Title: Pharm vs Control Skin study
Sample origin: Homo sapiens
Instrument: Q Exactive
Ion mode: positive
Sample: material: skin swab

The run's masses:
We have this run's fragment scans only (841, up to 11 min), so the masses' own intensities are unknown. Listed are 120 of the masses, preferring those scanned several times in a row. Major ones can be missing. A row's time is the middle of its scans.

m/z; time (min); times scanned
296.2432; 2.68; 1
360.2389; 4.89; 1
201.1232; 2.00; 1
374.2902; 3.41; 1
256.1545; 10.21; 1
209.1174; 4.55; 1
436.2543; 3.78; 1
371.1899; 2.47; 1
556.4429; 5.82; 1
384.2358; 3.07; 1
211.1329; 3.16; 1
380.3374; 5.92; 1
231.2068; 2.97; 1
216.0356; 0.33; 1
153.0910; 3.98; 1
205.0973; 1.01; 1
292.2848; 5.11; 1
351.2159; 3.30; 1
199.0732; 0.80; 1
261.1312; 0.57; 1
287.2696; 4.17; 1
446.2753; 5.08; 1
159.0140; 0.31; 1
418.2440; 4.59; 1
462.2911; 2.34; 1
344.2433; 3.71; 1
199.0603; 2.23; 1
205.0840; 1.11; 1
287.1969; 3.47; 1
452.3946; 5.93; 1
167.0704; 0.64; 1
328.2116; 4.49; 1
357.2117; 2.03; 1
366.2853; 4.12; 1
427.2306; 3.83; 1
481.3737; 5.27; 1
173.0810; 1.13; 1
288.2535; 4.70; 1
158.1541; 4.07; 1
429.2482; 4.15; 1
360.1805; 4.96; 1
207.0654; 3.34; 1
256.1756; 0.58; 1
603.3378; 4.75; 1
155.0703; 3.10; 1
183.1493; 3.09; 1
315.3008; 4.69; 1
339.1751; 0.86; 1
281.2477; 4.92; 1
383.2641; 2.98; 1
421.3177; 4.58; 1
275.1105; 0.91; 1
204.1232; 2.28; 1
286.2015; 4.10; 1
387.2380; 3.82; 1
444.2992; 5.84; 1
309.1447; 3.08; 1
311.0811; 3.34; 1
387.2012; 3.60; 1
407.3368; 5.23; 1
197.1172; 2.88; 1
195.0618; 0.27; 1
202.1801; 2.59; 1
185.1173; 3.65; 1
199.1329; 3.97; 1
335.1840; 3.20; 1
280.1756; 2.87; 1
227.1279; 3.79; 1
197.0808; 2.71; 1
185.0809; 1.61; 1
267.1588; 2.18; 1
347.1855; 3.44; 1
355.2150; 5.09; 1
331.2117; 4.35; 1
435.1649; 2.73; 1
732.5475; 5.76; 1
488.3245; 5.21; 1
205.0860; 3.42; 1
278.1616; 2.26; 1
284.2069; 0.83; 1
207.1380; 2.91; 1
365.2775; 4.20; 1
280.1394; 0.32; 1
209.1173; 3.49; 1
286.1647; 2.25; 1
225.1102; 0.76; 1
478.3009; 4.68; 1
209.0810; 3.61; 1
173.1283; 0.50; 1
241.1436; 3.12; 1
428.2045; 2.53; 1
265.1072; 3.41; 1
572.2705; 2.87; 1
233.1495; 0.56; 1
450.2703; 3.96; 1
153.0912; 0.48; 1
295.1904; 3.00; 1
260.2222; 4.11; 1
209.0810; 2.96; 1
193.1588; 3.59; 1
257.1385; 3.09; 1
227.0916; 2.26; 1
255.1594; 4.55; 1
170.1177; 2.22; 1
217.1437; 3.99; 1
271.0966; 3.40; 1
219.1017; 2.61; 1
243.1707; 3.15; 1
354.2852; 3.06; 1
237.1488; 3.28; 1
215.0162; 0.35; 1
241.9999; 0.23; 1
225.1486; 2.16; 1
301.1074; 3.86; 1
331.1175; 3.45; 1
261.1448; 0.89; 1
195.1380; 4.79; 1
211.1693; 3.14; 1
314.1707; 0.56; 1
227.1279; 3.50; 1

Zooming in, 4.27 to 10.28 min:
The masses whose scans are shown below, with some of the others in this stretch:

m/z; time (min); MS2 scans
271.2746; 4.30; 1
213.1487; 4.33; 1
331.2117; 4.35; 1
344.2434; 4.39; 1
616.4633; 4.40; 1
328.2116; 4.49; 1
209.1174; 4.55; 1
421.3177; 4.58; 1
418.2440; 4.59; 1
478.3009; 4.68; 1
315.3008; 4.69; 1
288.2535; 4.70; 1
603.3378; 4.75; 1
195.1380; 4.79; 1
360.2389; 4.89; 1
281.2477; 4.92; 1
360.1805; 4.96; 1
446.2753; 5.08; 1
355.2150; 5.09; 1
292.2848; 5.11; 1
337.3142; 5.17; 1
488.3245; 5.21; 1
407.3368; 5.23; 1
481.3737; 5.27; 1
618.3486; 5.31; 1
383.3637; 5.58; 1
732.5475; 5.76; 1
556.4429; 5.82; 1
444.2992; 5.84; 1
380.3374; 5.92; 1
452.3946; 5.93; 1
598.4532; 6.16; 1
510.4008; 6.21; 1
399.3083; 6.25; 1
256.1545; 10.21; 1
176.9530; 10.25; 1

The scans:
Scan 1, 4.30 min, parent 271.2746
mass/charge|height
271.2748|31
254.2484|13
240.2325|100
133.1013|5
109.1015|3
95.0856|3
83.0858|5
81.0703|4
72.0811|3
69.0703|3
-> C16H35N2O+; most likely C16H34N2O as [M+H]+. No structure assigned.
Structure candidates for C16H34N2O [M+H]+, most likely first: N-[3-(methylamino)propyl]dodecanamide, CCCCCCCCCCCC(=O)NCCCNC: 0.49; other: 0.51
Peaks: 83.0858: C6H11+; 133.1013: C10H13+; 240.2325: C15H30NO+ loss of CH5N; 254.2484: C16H32NO+ loss of NH3; 271.2748: C16H35N2O+ precursor

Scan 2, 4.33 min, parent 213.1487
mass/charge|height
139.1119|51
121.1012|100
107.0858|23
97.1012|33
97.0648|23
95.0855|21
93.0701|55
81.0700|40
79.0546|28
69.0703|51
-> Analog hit: 10-Methoxy-10-oxodecanoic acid | COC(=O)CCCCCCCCC(=O)O | [M+H-H2O]+ | delta +14.0157 | +CH2. That gives C12H21O3+. Reads as one more CH2 (methylated form or homolog). Treat the relationship as a lead only.
Peaks: 69.0703: C5H9+; 79.0546: C6H7+; 81.0700: C6H9+; 93.0701: C7H9+; 95.0855: C7H11+; 97.0648: C6H9O+; 97.1012: C7H13+; 107.0858: C8H11+; 121.1012: C9H13+ loss of C3H8O3; 139.1119: C9H15O+ loss of C3H6O2

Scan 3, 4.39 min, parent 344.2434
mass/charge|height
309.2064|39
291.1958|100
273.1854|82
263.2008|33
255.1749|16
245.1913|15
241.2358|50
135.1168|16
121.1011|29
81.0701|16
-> C18H34NO5+; most likely C18H30O5 as [M+NH4]+. No structure assigned.
Peaks: 81.0701: C6H9+; 121.1011: C9H13+; 135.1168: C10H15+; 255.1749: C18H23O+; 263.2008: C17H27O2+; 273.1854: C18H25O2+; 291.1958: C18H27O3+ loss of 2 H2O + NH3; 309.2064: C18H29O4+ loss of H2O + NH3

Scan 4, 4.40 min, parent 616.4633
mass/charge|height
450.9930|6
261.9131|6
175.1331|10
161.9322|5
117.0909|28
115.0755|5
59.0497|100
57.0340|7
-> [M+NH4]+ of C30H62O11, probably PPG (10), CC(O)COC(C)COC(C)COC(C)COC(C)COC(C)COC(C)COC(C)COC(C)COC(C)CO.
Structure candidates for C30H62O11 [M+NH4]+, most likely first: PPG (10), CC(O)COC(C)COC(C)COC(C)COC(C)COC(C)COC(C)COC(C)COC(C)COC(C)CO: 0.81; CC(O)COC(C)COC(C)COC(C)COC(C)COCC(C)OCC(C)OCC(C)OCC(C)OCC(C)O: 0.06; other: 0.13
Peaks: 57.0340: C3H5O+; 59.0497: C3H7O+; 115.0755: C6H11O2+; 117.0909: C6H13O2+; 175.1331: C9H19O3+

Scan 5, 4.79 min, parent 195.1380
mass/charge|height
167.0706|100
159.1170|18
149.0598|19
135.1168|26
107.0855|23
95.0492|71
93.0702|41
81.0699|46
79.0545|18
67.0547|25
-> Composition C12H19O2+; not identified further.
Peaks: 67.0547: C5H7+; 79.0545: C6H7+; 81.0699: C6H9+; 93.0702: C7H9+; 95.0492: C6H7O+; 107.0855: C8H11+ loss of C4H8O2; 135.1168: C10H15+ loss of C2H4O2; 159.1170: C12H15+ loss of 2 H2O

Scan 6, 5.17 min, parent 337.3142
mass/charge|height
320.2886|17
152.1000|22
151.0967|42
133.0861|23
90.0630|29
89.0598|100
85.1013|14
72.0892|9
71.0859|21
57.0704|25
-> Tentatively Triethylene Glycol Monododecyl Ether, CCCCCCCCCCCCOCCOCCOCCO or a related isomer (C18H38O4, [M+NH4]+). What was isolated is the M+1 isotope of that ion.

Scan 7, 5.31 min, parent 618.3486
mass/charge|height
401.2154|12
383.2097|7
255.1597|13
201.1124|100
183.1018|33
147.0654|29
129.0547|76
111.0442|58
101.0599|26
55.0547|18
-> [M+NH4]+ of C30H48O12, probably (AA-BD)3 cyclic, O=C1CCCCC(=O)OCCCCOC(=O)CCCCC(=O)OCCCCOC(=O)CCCCC(=O)OCCCCO1.
Structure candidates for C30H48O12 [M+NH4]+, most likely first: (AA-BD)3 cyclic, O=C1CCCCC(=O)OCCCCOC(=O)CCCCC(=O)OCCCCOC(=O)CCCCC(=O)OCCCCO1: 0.81; other: 0.19
Peaks: 55.0547: C4H7+; 101.0599: C5H9O2+; 111.0442: C6H7O2+; 129.0547: C6H9O3+; 147.0654: C6H11O4+; 183.1018: C10H15O3+; 201.1124: C10H17O4+; 255.1597: C14H23O4+

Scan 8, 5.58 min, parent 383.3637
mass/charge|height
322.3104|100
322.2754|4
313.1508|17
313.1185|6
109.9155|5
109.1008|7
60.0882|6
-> Ion formula probably C23H47N2O2+.
Structure candidates for C23H46N2O2 [M+H]+, most likely first: CCCCCCCCC=CCCCCCCCC(=O)NCCC[N+](C)(C)[O-]: 0.42; other: 0.58
Peaks: 109.1008: C8H13+; 322.3104: C21H40NO+ loss of C2H7NO

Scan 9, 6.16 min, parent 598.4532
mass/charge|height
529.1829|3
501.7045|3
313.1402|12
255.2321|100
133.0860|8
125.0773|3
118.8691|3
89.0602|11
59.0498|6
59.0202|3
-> [M+NH4]+ of C30H60O10; probably CCCCCCCCCCCCCC(=O)OCCOCCOCCOCCOCCOCCOCCOCCO or a near isomer.
Peaks: 59.0498: C3H7O+; 89.0602: C4H9O2+; 133.0860: C6H13O3+; 255.2321: C16H31O2+

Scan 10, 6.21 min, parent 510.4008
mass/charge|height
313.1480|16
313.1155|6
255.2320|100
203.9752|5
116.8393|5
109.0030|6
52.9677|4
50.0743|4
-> Tentative formulas, best first: C26H56NO8+, score 0.08.

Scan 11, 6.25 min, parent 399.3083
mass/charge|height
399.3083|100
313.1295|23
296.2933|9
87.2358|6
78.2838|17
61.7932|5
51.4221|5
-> Composition C21H44NaO5+; not identified further. This ion alone may not settle the call.

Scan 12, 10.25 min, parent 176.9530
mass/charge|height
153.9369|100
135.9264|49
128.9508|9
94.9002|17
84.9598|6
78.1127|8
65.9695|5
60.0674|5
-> Likely inorganic or metal-containing ion.

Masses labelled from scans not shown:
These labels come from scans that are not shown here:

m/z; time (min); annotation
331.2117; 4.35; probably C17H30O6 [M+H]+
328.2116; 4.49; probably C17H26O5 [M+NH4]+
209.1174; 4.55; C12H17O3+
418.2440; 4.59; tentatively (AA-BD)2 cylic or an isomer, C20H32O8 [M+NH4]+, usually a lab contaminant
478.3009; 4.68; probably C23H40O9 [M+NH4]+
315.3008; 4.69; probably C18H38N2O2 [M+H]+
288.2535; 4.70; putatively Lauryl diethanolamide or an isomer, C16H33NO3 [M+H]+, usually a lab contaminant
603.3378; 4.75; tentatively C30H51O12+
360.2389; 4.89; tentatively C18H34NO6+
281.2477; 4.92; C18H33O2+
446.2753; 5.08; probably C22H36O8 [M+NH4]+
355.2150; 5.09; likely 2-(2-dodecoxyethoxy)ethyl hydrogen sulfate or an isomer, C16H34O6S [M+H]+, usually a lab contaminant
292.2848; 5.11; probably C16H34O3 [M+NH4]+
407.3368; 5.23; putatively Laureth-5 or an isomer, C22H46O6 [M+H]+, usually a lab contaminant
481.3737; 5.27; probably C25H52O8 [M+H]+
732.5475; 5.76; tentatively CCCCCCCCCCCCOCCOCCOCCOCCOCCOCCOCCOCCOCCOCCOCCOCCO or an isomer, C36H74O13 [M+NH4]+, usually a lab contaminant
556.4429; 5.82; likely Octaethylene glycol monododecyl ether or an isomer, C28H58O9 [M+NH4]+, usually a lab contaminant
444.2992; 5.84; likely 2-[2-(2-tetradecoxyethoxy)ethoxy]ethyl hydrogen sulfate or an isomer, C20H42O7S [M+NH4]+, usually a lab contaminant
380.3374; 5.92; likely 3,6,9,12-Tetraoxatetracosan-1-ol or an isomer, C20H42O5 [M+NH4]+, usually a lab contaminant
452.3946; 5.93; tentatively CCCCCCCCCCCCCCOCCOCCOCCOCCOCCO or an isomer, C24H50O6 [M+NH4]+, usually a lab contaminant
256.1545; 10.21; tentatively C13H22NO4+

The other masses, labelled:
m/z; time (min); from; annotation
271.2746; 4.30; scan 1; probably C16H34N2O [M+H]+
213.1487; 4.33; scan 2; C12H21O3+
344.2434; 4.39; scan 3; probably C18H30O5 [M+NH4]+
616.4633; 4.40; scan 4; likely PPG (10), C30H62O11 [M+NH4]+, usually a lab contaminant
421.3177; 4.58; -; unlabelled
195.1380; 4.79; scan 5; C12H19O2+
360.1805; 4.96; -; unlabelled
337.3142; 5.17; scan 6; perhaps an isotope peak of C18H42NO4+
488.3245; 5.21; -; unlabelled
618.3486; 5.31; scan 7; likely (AA-BD)3 cyclic, C30H48O12 [M+NH4]+, usually a lab contaminant
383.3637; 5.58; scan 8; tentatively C23H47N2O2+
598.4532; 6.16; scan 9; likely CCCCCCCCCCCCCC(=O)OCCOCCOCCOCCOCCOCCOCCOCCO or an isomer, C30H60O10 [M+NH4]+, usually a lab contaminant
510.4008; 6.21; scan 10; unlabelled
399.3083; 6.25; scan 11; probably C21H44NaO5+
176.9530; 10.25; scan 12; probably an inorganic or metal-containing ion